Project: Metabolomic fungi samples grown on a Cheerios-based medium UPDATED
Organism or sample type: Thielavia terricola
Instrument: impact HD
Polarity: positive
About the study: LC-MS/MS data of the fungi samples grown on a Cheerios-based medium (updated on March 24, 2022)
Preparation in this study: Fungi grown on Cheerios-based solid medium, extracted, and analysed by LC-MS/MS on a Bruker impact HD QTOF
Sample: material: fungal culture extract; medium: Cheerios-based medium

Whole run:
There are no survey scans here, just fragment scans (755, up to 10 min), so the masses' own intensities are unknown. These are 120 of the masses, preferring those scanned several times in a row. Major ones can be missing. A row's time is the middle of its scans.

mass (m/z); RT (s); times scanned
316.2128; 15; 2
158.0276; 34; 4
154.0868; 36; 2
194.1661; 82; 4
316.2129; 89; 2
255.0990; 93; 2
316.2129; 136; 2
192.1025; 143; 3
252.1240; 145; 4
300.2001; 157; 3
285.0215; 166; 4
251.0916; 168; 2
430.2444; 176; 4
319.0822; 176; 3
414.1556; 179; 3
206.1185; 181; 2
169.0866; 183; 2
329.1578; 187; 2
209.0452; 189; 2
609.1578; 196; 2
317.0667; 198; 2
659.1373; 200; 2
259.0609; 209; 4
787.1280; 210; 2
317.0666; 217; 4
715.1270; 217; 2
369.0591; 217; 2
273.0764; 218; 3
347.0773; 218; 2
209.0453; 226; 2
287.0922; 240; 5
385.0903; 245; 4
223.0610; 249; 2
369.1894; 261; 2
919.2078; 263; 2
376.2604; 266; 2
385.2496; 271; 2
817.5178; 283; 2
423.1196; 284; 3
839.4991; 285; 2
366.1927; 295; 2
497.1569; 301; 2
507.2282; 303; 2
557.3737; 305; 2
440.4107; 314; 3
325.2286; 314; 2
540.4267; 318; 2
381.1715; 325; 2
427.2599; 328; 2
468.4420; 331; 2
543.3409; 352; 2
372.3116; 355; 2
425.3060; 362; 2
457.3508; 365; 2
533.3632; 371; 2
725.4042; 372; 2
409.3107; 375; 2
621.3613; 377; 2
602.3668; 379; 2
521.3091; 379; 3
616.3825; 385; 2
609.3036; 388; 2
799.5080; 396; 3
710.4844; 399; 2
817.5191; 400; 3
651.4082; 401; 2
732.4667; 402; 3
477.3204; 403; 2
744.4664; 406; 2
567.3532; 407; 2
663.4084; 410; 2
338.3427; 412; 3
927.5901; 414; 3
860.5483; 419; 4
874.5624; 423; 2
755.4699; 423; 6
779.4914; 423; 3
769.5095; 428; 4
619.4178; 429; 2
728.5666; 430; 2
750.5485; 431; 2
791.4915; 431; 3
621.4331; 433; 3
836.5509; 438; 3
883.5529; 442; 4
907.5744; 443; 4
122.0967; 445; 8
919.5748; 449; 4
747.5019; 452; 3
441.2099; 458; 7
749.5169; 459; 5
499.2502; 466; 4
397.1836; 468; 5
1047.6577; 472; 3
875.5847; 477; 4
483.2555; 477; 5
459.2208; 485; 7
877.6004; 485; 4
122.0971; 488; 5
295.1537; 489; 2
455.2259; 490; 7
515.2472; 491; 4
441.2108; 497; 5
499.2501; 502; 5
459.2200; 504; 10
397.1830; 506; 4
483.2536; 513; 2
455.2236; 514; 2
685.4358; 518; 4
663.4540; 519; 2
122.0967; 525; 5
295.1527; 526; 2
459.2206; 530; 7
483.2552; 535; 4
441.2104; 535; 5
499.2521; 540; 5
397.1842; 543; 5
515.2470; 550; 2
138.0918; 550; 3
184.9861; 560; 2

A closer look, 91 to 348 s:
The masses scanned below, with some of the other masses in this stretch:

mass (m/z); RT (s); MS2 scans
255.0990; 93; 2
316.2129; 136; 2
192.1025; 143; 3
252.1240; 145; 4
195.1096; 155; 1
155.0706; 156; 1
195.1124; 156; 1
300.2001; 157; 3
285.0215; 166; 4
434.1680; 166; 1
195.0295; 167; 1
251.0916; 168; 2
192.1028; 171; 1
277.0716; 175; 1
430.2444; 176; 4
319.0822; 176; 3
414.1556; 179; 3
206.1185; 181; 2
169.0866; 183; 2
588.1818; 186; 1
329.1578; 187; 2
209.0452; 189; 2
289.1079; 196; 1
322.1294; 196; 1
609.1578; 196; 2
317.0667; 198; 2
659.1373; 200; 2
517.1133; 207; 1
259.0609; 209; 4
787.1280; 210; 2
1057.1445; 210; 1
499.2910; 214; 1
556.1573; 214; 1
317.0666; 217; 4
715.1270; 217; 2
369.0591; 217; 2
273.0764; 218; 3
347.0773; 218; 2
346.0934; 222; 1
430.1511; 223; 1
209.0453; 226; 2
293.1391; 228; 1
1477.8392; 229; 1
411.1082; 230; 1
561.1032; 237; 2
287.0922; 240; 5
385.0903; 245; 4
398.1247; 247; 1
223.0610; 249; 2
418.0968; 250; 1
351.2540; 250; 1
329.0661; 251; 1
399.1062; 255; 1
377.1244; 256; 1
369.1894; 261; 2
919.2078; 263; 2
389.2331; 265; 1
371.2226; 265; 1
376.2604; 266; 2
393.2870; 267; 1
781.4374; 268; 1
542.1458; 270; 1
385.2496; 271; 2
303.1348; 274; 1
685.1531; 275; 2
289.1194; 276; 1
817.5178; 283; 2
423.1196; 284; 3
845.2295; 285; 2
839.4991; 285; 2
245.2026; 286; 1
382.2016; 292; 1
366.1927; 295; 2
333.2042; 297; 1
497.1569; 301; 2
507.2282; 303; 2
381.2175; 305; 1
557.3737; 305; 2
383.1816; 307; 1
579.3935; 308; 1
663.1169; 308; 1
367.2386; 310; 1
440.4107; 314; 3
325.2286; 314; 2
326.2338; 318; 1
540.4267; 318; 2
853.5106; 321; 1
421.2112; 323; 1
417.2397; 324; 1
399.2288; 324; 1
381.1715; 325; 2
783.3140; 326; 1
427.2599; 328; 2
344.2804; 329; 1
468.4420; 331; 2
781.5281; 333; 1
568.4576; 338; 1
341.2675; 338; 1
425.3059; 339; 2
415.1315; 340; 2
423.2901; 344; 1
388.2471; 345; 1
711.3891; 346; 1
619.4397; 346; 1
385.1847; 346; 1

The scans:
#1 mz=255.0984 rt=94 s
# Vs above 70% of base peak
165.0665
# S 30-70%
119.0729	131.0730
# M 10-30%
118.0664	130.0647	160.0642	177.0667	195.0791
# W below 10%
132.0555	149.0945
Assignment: Tentative formulas, best first: C11H15N2O5+, score 0.33.

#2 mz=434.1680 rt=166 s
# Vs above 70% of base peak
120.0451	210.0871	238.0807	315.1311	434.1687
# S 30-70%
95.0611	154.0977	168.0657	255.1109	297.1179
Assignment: By mass alone: 168.0657 C8H10NO3+, 154.0977 C7H12N3O+, 95.0611 C5H7N2+.

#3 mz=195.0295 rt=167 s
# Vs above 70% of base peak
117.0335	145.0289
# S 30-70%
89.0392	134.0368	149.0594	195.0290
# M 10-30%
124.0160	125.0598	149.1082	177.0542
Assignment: Best ion formula, uncertain: C9H7O5+.
Fragment ions:
  195.0290: C9H7O5+ precursor
  134.0368: C8H6O2+•
  124.0160: C6H4O3+•
  117.0335: C8H5O+ (CH2O4 lost)
  89.0392: C7H5+ (C2H2O5 lost)

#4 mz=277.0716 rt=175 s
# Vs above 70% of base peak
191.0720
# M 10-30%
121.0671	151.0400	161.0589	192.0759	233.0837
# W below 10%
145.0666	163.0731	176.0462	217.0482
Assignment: Composition C14H13O6+; not identified further. This scan alone may not settle the call.
Fragment ions:
  191.0720: C11H11O3+ (C3H2O3 lost)
  151.0400: C8H7O3+ (C6H6O3 lost)

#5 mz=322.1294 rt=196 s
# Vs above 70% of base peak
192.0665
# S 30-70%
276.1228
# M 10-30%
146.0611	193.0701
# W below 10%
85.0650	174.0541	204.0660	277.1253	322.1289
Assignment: Likely formula C16H19NO6 ([M+H]+, ion C16H20NO6+).
Fragment ions:
  322.1289: C16H20NO6+ precursor
  204.0660: C11H10NO3+ (C5H10O3 lost)
  192.0665: C10H10NO3+ (C6H10O3 lost)
  146.0611: C9H8NO+ (C7H12O5 lost)
  85.0650: C5H9O+

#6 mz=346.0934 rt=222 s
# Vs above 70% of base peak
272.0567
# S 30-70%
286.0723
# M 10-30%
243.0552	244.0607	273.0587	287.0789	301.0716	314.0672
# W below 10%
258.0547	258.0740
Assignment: Best ion formula, uncertain: C17H16NO7+.
Fragment ions:
  314.0672: C16H12NO6+ (CH4O lost)
  301.0716: C16H13O6+ (CH3NO lost)
  286.0723: C15H12NO5+ (C2H4O2 lost)
  272.0567: C14H10NO5+ (C3H6O2 lost)
  244.0607: C13H10NO4+ (C4H6O3 lost)

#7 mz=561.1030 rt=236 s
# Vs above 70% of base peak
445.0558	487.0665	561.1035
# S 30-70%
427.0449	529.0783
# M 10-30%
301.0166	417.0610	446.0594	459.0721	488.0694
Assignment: Likely formula C29H20O12 ([M+H]+, ion C29H21O12+).
Fragment ions:
  561.1035: C29H21O12+ precursor
  529.0783: C28H17O11+ (CH4O lost)
  487.0665: C26H15O10+ (C3H6O2 lost)
  459.0721: C25H15O9+ (C4H6O3 lost)
  445.0558: C24H13O9+ (C5H8O3 lost)
  417.0610: C23H13O8+ (C6H8O4 lost)

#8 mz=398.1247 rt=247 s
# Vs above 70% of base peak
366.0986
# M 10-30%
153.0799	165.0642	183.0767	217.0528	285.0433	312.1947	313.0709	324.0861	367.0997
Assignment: Best ion formula, uncertain: C21H20NO7+.
Fragment ions:
  366.0986: C20H16NO6+ (CH4O lost)
  313.0709: C17H13O6+ (C4H7NO lost)
  153.0799: C8H11NO2+•

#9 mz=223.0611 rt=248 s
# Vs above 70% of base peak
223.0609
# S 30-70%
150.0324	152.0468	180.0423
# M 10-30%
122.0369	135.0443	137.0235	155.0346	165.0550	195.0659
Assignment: Composition C11H11O5+; not identified further. Class: Benzene and substituted derivatives.
Fragment ions:
  223.0609: C11H11O5+ precursor
  195.0659: C10H11O4+ (CO lost)
  180.0423: C9H8O4+•
  165.0550: C9H9O3+ (C2H2O2 lost)
  155.0346: C7H7O4+ (C4H4O lost)
  152.0468: C8H8O3+•
  150.0324: C8H6O3+•
  137.0235: C7H5O3+ (C4H6O2 lost)
  135.0443: C8H7O2+ (C3H4O3 lost)
  122.0369: C7H6O2+•

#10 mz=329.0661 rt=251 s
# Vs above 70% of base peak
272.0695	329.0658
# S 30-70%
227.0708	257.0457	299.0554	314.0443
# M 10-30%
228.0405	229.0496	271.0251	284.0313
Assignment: Best ion formula, uncertain: C17H13O7+.
Fragment ions:
  329.0658: C17H13O7+ precursor
  314.0443: C16H10O7+•
  299.0554: C16H11O6+ (CH2O lost)
  272.0695: C15H12O5+•
  257.0457: C14H9O5+ (C3H4O2 lost)
  229.0496: C13H9O4+ (C4H4O3 lost)
  227.0708: C14H11O3+ (C3H2O4 lost)

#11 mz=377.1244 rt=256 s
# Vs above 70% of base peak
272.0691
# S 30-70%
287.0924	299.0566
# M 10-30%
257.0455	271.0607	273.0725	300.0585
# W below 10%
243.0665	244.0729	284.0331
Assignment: Level 3: related to the [M+H]+ ion of methyl asterrate, COC(=O)c1cc(O)cc(OC)c1Oc1cc(C)cc(O)c1C(=O)OC, with +CH2 (+14.0157 Da). Likely C19H20O8, observed as [M+H]+. Probably one more CH2 (methylated form or homolog); the site is not known.
Fragment ions:
  299.0566: C16H11O6+
  287.0924: C16H15O5+ (C3H6O3 lost)
  272.0691: C15H12O5+•
  271.0607: C15H11O5+ (C4H10O3 lost)
  257.0455: C14H9O5+ (C5H12O3 lost)
  243.0665: C14H11O4+ (C5H10O4 lost)

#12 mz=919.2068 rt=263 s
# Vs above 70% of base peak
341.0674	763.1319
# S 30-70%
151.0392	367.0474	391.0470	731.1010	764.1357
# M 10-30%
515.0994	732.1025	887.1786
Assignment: By mass alone: 151.0392 C8H7O3+.

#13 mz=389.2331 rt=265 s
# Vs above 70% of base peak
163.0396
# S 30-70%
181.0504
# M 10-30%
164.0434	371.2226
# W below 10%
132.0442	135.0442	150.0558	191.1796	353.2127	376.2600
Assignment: Tentatively Mer-NF5003E, CC1CCC2C(C)(C)C(O)CCC2(C)C12Cc1c(O)cc(CO)c(C=O)c1O2 or a related isomer (C23H32O5, [M+H]+).
Fragment ions:
  371.2226: C23H31O4+ (H2O lost)
  353.2127: C23H29O3+ (2 H2O lost)
  191.1796: C14H23+ (C9H10O5 lost)
  181.0504: C9H9O4+
  163.0396: C9H7O3+
  135.0442: C8H7O2+
Ranked candidates for C23H32O5 [M+H]+:
  Mer-NF5003E, CC1CCC2C(C)(C)C(O)CCC2(C)C12Cc1c(O)cc(CO)c(C=O)c1O2 35%
  Myrothecisin D, CC1CCC2C(=CCC(O)C2(C)C)C1(C)Cc1c(O)cc(CO)c(C=O)c1O 19%
  CC1CCC2C(C)(C)C(O)CCC2(C)C12Cc1c(cc(CO)c(C=O)c1O)O2 13%
  not listed 33%

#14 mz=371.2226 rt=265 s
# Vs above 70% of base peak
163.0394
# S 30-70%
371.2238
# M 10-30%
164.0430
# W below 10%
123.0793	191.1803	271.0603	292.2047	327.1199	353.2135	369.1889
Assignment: Comes out with scan 13, and the two masses fit one molecule, C23H32O5, as [M+H]+ there and [M+H-H2O]+ here. That would make the ion C23H31O4+.
Fragment ions:
  371.2238: C23H31O4+ precursor
  191.1803: C14H23+ (C9H8O4 lost)
  163.0394: C9H7O3+

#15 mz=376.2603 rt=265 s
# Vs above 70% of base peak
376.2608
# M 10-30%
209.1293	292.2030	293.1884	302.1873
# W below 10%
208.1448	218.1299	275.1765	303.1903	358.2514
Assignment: Composition C21H34N3O3+; not identified further. Class: Benzene and substituted derivatives.
Fragment ions:
  376.2608: C21H34N3O3+ precursor
  302.1873: C17H24N3O2+ (C4H10O lost)
  292.2030: C16H26N3O2+ (C5H8O lost)
  275.1765: C16H23N2O2+ (C5H11NO lost)
  218.1299: C12H16N3O+ (C9H18O2 lost)
  209.1293: C11H17N2O2+ (C10H17NO lost)
  208.1448: C11H18N3O+ (C10H16O2 lost)

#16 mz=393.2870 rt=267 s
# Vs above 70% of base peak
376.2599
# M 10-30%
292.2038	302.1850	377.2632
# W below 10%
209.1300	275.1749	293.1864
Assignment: [M+NH4]+ of C21H33N3O3; best candidate, uncertain: CC(C)(C)C(=O)Nc1cc(NC(=O)C(C)(C)C)cc(NC(=O)C(C)(C)C)c1.
Fragment ions:
  376.2599: C21H34N3O3+ (NH3 lost)
  293.1864: C16H25N2O3+ (C5H12N2 lost)
  292.2038: C16H26N3O2+ (C5H11NO lost)
  209.1300: C11H17N2O2+ (C10H20N2O lost)
Ranked candidates for C21H33N3O3 [M+NH4]+:
  CC(C)(C)C(=O)Nc1cc(NC(=O)C(C)(C)C)cc(NC(=O)C(C)(C)C)c1 66%
  N-[3,5-bis(2-methylbutanoylamino)phenyl]-2-methylbutanamide, CCC(C)C(=O)Nc1cc(NC(=O)C(C)CC)cc(NC(=O)C(C)CC)c1 5%
  not listed 29%

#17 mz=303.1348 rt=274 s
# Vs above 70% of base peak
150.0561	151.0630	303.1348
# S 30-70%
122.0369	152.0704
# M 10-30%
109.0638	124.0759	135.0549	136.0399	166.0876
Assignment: Composition C16H19N2O4+; not identified further.
Fragment ions:
  303.1348: C16H19N2O4+ precursor
  166.0876: C9H12NO2+ (C7H7NO2 lost)
  152.0704: C8H10NO2+ (C8H9NO2 lost)
  151.0630: C8H9NO2+•
  150.0561: C8H8NO2+ (C8H11NO2 lost)
  136.0399: C7H6NO2+ (C9H13NO2 lost)
  135.0549: C7H7N2O+ (C9H12O3 lost)
  124.0759: C7H10NO+ (C9H9NO3 lost)
  122.0369: C7H6O2+•

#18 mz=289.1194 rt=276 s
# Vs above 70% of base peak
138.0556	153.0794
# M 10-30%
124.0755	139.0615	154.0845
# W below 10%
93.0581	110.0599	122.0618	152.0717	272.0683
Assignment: Likely formula C15H16N2O4 ([M+H]+, ion C15H17N2O4+). Class: Benzene and substituted derivatives.
Fragment ions:
  153.0794: C8H11NO2+•
  152.0717: C8H10NO2+ (C7H7NO2 lost)
  138.0556: C7H8NO2+ (C8H9NO2 lost)
  124.0755: C7H10NO+ (C8H7NO3 lost)
  110.0599: C6H8NO+ (C9H9NO3 lost)

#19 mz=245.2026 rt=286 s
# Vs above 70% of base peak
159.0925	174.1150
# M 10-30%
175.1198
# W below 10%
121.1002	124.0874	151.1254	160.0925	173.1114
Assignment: By mass alone: 159.0925 C10H11N2+. Possible markers: 159.0925 (tryptophan immonium).

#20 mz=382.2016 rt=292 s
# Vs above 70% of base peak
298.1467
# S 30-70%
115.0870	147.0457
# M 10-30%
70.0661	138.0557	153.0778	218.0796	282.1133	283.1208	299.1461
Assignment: By mass alone: 153.0778 C6H9N4O+, 138.0557 C7H8NO2+, 115.0870 C5H11N2O+.

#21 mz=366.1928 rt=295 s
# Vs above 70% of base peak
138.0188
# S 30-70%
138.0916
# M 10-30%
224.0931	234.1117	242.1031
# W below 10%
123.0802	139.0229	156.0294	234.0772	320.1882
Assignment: Likely formula C19H27NO6 ([M+H]+, ion C19H28NO6+).
Fragment ions:
  242.1031: C11H16NO5+ (C8H12O lost)
  234.0772: C12H12NO4+ (C7H16O2 lost)
  224.0931: C11H14NO4+ (C8H14O2 lost)
  156.0294: C6H6NO4+
  138.0916: C8H12NO+
  138.0188: C6H4NO3+
  123.0802: C8H11O+
Ranked candidates for C19H27NO6 [M+H]+:
  Harzianic acid, CCCC=CC=CC(O)=C1C(=O)C(CC(O)(C(=O)O)C(C)C)N(C)C1=O 45%
  not listed 55%

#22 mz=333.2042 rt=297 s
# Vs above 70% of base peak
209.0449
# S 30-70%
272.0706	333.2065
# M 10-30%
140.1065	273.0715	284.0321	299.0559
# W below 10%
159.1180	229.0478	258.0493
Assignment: Composition C18H30NaO4+; not identified further. This ion alone may not settle the call. Much of the strong signal is not assigned to this ion.

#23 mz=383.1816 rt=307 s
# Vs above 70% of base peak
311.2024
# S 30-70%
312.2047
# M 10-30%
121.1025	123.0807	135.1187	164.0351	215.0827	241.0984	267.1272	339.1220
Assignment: By mass alone: 123.0807 C8H11O+.

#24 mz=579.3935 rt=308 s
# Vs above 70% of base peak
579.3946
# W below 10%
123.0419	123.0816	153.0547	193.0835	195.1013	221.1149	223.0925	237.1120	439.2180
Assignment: Unknown.

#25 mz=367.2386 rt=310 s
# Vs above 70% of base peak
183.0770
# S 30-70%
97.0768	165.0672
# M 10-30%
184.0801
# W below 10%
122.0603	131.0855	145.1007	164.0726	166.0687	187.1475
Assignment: By mass alone: 122.0603 C7H8NO+, 97.0768 C5H9N2+.

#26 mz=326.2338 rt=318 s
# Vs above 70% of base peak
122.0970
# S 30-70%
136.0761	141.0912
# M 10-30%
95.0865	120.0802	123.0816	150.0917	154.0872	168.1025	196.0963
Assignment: Likely formula C18H31NO4 ([M+H]+, ion C18H32NO4+).
Fragment ions:
  168.1025: C9H14NO2+ (C9H18O2 lost)
  154.0872: C8H12NO2+ (C10H20O2 lost)
  150.0917: C9H12NO+ (C9H20O3 lost)
  141.0912: C8H13O2+ (C10H19NO2 lost)
  136.0761: C8H10NO+ (C10H22O3 lost)
  123.0816: C8H11O+
  122.0970: C8H12N+
  95.0865: C7H11+

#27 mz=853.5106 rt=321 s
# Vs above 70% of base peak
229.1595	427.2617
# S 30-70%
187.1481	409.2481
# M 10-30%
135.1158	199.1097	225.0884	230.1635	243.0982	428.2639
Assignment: The ion at 427.2617 would be the monomer if this is a proton-bound dimer.

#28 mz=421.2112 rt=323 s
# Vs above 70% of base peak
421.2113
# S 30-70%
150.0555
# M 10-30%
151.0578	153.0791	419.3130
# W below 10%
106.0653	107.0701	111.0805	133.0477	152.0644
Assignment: Likely formula C23H30N2O4 ([M+Na]+, ion C23H30N2NaO4+). Class: Benzene and substituted derivatives. This ion alone may not settle the call.
Fragment ions:
  421.2113: C23H30N2NaO4+ precursor
  153.0791: C8H11NO2+•
  150.0555: C8H8NO2+
  111.0805: C7H11O+
  107.0701: C4H11O3+
  106.0653: C7H8N+

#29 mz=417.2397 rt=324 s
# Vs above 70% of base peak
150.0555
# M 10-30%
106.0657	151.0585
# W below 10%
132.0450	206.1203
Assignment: Composition C23H33N2O5+; not identified further. This ion alone may not settle the call.
Fragment ions:
  150.0555: C8H8NO2+
  132.0450: C8H6NO+
  106.0657: C7H8N+

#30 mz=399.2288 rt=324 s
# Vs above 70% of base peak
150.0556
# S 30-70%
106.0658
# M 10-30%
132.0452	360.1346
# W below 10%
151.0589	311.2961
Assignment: Appears at about the same time as scan 28, and the two masses fit one molecule, C23H30N2O4, as [M+Na]+ there and [M+H]+ here. Tentatively CCCCOC(=O)Nc1ccc(Cc2ccc(NC(=O)OCCCC)cc2)cc1 or a related isomer (C23H30N2O4, [M+H]+). Class: Benzene and substituted derivatives.
Fragment ions:
  150.0556: C8H8NO2+
  132.0452: C8H6NO+
  106.0658: C7H8N+
Ranked candidates for C23H30N2O4 [M+H]+:
  CCCCOC(=O)Nc1ccc(Cc2ccc(NC(=O)OCCCC)cc2)cc1 20%
  CC(C)COC(=O)Nc1ccc(Cc2ccc(NC(=O)OCC(C)C)cc2)cc1 19%
  not listed 61%

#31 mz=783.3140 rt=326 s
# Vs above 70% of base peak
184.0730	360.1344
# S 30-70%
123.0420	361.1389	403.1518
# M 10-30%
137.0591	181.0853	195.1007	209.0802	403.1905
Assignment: Unknown.

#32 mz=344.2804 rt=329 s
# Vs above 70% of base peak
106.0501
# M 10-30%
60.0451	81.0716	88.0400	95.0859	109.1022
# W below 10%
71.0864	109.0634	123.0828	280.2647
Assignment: Composition C19H38NO4+; not identified further. Class: Carboxylic acids and derivatives.
Fragment ions:
  280.2647: C18H34NO+ (CH2O2 + H2O lost)
  109.1022: C8H13+
  106.0501: C3H8NO3+
  95.0859: C7H11+
  88.0400: C3H6NO2+
  71.0864: C5H11+
  60.0451: C2H6NO+

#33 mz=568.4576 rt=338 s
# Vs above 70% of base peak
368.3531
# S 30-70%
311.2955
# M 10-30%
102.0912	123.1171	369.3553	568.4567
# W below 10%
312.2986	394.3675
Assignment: Likely formula C33H61NO6 ([M+H]+, ion C33H62NO6+).
Fragment ions:
  568.4567: C33H62NO6+ precursor
  368.3531: C23H46NO2+
  311.2955: C20H39O2+
  123.1171: C9H15+
  102.0912: C5H12NO+
Ranked candidates for C33H61NO6 [M+H]+:
  CCCCCCCCCCCCCCCCCC(=O)OCCN1C(C)(C)CC(OC(=O)CCC(=O)O)CC1(C)C (in silico) 21%
  not listed 79%

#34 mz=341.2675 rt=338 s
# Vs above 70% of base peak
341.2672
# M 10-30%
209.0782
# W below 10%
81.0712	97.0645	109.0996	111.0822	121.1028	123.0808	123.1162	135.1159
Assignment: By mass alone: 123.0808 C8H11O+.

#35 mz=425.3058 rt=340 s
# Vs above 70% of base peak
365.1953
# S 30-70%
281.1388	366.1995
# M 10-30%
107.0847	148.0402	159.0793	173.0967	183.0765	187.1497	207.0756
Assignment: Best ion formula, uncertain: C28H41O3+. This scan alone may not settle the call.

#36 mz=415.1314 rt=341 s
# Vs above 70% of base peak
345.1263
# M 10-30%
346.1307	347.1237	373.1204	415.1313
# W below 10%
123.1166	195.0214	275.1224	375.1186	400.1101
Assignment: Likely formula C23H23ClO5 ([M+H]+, ion C23H24ClO5+).
Fragment ions:
  415.1313: C23H24ClO5+ precursor
  345.1263: C20H22ClO3+ (C3H2O2 lost)
  195.0214: C10H8ClO2+
  123.1166: C9H15+
Ranked candidates for C23H23ClO5 [M+H]+:
  Rubrorotiorin, CCC(C)C=C(C)C=CC1=CC2=C(Cl)C(=O)C3(C)OC(=O)C(C(C)=O)=C3C2=CO1 35%
  CCC(C)C=C(C)C=CC1=CC2=C(Cl)C3=C(C(C)=O)C(=O)OC3(C)C(=O)C2=CO1 16%
  not listed 49%

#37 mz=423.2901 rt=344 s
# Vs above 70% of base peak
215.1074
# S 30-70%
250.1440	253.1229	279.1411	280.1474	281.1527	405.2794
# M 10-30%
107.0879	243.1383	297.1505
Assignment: Best ion formula, uncertain: C28H39O3+.
Fragment ions:
  405.2794: C28H37O2+ (H2O lost)
  297.1505: C19H21O3+ (C9H18 lost)
  280.1474: C19H20O2+•
  253.1229: C17H17O2+ (C11H22O lost)
  243.1383: C16H19O2+ (C12H20O lost)
  215.1074: C14H15O2+
Ranked candidates for C28H38O3 [M+H]+:
  20-epi-isoiguesterinol, CC1=C(O)C(=O)C=C2C1=CC=C1C2(C)CCC2(C)C3CC(CO)CCC3(C)CCC12C 14%
  not listed 86%

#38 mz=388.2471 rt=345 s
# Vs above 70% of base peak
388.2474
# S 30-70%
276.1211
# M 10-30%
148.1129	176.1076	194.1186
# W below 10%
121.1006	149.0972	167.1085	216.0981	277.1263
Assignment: Composition C21H35NNaO4+; not identified further. This ion alone may not settle the call.
Fragment ions:
  388.2474: C21H35NNaO4+ precursor
  276.1211: C13H19NNaO4+ (C8H16 lost)
  194.1186: C11H16NO2+ (C10H19NaO2 lost)
  176.1076: C11H14NO+
  149.0972: C10H13O+
  148.1129: C10H14N+

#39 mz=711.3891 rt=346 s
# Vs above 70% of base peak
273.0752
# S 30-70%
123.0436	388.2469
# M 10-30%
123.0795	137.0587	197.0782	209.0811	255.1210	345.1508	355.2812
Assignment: No confident match or formula.

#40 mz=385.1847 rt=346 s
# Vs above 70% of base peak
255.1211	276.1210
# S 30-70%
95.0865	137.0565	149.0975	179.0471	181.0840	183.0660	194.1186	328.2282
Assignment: Unassigned.

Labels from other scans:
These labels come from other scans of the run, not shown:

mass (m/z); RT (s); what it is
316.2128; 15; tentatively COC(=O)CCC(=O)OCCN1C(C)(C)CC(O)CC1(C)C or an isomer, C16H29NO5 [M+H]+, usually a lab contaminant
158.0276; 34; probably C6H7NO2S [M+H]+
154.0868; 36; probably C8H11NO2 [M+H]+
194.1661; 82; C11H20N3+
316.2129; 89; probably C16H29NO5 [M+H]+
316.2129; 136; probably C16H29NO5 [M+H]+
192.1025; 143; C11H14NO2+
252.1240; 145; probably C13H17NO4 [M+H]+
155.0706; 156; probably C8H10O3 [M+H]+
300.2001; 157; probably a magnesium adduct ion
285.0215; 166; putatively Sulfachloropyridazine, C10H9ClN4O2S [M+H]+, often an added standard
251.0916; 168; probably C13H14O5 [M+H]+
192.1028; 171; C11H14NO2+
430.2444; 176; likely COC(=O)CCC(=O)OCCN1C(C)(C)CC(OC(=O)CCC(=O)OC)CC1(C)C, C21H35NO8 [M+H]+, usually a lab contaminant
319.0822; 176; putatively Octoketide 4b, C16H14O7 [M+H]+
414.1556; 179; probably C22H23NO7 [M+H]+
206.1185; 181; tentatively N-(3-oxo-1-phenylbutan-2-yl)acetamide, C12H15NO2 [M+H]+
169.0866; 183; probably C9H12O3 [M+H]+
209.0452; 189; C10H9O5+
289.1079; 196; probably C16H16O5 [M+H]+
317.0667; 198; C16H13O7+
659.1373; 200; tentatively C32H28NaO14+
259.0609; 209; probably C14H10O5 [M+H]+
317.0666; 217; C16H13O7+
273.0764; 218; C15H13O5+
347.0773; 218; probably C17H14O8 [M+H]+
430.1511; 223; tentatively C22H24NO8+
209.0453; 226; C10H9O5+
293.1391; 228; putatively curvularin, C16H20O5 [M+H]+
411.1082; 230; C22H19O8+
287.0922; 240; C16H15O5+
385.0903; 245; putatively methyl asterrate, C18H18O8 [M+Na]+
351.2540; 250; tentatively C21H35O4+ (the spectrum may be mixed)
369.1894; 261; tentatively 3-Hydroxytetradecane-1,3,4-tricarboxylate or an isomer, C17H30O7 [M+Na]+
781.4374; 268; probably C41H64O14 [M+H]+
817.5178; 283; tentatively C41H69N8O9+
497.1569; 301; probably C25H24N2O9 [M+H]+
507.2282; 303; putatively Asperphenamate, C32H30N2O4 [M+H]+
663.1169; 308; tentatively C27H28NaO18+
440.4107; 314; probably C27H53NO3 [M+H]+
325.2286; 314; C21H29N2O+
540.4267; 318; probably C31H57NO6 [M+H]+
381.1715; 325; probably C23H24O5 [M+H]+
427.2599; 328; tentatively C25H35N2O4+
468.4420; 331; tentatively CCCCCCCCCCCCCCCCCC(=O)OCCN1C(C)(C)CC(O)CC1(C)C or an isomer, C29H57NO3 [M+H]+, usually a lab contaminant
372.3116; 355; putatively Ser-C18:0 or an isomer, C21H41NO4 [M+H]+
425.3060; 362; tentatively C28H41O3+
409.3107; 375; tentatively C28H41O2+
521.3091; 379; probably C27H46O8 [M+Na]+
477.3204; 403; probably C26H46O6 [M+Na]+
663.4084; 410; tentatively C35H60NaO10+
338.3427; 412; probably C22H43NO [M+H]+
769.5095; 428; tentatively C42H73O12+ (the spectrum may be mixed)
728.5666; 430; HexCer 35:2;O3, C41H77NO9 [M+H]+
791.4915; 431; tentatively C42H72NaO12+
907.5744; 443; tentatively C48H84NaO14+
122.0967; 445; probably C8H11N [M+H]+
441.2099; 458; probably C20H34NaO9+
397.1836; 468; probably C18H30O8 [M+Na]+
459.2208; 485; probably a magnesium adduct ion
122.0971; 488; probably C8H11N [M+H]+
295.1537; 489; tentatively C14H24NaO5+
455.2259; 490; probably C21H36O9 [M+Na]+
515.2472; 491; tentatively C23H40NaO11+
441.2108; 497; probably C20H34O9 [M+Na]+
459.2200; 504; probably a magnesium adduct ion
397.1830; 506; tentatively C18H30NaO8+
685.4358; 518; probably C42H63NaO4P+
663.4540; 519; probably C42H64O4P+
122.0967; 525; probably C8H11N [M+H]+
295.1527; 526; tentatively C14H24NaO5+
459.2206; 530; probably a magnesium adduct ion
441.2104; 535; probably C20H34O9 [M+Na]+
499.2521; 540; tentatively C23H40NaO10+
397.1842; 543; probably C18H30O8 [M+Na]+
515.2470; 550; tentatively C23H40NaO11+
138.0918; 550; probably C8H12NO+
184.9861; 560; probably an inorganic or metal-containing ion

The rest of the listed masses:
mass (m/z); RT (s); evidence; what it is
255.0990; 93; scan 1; unknown
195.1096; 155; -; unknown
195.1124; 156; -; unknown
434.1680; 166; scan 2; unknown
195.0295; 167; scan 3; tentatively C9H7O5+
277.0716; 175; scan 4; probably C14H13O6+
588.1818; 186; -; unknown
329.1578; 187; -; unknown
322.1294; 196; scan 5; probably C16H19NO6 [M+H]+
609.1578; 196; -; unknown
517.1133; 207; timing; probably [2M+H]+ of the molecule that gives 259.0609 (C14H10O5)
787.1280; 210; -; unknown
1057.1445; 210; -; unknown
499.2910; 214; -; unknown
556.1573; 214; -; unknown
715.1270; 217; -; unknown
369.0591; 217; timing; probably [M+Na]+ of the molecule that gives 347.0773 (C17H14O8)
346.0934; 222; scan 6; tentatively C17H16NO7+
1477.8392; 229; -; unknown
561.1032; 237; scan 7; probably C29H20O12 [M+H]+
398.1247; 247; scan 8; tentatively C21H20NO7+
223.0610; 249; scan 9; C11H11O5+
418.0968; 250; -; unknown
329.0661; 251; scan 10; tentatively C17H13O7+
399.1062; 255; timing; probably [M+Na]+ of the molecule that gives 377.1244 (C19H20O8)
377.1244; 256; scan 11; probably C19H20O8 [M+H]+
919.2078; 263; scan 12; unknown
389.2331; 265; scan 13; tentatively Mer-NF5003E or an isomer, C23H32O5 [M+H]+
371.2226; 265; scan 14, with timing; probably [M+H-H2O]+ of the molecule that gives 389.2331 (tentatively Mer-NF5003E or an isomer)
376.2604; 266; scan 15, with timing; probably [M+H]+ of the molecule that gives 393.2870 (C21H33N3O3), usually a lab contaminant
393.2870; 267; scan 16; tentatively CC(C)(C)C(=O)Nc1cc(NC(=O)C(C)(C)C)cc(NC(=O)C(C)(C)C)c1, C21H33N3O3 [M+NH4]+, usually a lab contaminant
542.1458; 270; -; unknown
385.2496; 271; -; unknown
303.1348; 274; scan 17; C16H19N2O4+
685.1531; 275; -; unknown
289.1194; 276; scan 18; probably C15H16N2O4 [M+H]+
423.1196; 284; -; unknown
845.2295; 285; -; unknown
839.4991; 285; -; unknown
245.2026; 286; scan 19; unknown
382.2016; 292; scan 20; unknown
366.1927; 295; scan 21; probably C19H27NO6 [M+H]+
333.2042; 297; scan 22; probably C18H30NaO4+ (the spectrum may be mixed)
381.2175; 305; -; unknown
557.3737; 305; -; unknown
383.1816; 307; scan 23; unknown
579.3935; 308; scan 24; unknown
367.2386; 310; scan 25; unknown
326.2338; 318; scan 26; probably C18H31NO4 [M+H]+
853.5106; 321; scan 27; unknown
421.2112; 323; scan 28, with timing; probably [M+Na]+ of the molecule that gives 399.2288 (tentatively CCCCOC(=O)Nc1ccc(Cc2ccc(NC(=O)OCCCC)cc2)cc1 or an isomer), usually a lab contaminant
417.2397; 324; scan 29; probably C23H33N2O5+
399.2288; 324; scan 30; tentatively CCCCOC(=O)Nc1ccc(Cc2ccc(NC(=O)OCCCC)cc2)cc1 or an isomer, C23H30N2O4 [M+H]+, usually a lab contaminant
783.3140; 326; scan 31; unknown
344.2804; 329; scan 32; C19H38NO4+
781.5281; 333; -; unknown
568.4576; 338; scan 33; probably C33H61NO6 [M+H]+
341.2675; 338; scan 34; unknown
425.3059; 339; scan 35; tentatively C28H41O3+
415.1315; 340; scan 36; probably C23H23ClO5 [M+H]+
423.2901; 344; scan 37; tentatively C28H39O3+
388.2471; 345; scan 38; probably C21H35NNaO4+
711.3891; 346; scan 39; unknown
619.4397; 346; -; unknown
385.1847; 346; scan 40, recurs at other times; unknown (perhaps background, or a peak's tail)
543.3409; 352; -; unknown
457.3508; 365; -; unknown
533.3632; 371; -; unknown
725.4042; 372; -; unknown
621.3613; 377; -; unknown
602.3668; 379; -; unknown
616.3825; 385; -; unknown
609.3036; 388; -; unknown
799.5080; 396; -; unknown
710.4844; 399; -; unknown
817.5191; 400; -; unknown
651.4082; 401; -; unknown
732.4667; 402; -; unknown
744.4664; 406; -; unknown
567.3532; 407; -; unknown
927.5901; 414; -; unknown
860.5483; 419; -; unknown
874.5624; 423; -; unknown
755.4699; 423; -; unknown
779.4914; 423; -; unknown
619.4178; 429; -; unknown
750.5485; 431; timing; probably [M+Na]+ of the molecule that gives 728.5666 (HexCer 35:2;O3)
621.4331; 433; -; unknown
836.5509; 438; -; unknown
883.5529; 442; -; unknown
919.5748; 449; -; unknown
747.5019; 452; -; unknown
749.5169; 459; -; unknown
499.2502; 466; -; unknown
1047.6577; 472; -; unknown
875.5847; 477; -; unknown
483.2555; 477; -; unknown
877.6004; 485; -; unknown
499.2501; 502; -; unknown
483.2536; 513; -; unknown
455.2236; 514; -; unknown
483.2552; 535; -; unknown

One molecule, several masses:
- At 209 s, 2 masses probably come from one molecule, C14H10O5: 259.0609 [M+H]+ and 517.1133 [2M+H]+.
- At 218 s, 2 masses probably come from one molecule, C17H14O8: 347.0773 [M+H]+ and 369.0591 [M+Na]+.
- At 256 s, 2 masses probably come from one molecule, C19H20O8: 377.1244 [M+H]+ and 399.1062 [M+Na]+.
- At 265 s, 2 masses probably come from one molecule, tentatively Mer-NF5003E or an isomer (C23H32O5): 389.2331 [M+H]+ and 371.2226 [M+H-H2O]+.
- At 267 s, 2 masses probably come from one molecule, tentatively CC(C)(C)C(=O)Nc1cc(NC(=O)C(C)(C)C)cc(NC(=O)C(C)(C)C)c1 (C21H33N3O3), usually a lab contaminant: 393.2870 [M+NH4]+ and 376.2604 [M+H]+.
- At 324 s, 2 masses probably come from one molecule, tentatively CCCCOC(=O)Nc1ccc(Cc2ccc(NC(=O)OCCCC)cc2)cc1 or an isomer (C23H30N2O4), usually a lab contaminant: 399.2288 [M+H]+ and 421.2112 [M+Na]+.
- At 430 s, 2 masses probably come from one molecule, HexCer 35:2;O3 (C41H77NO9): 728.5666 [M+H]+ and 750.5485 [M+Na]+.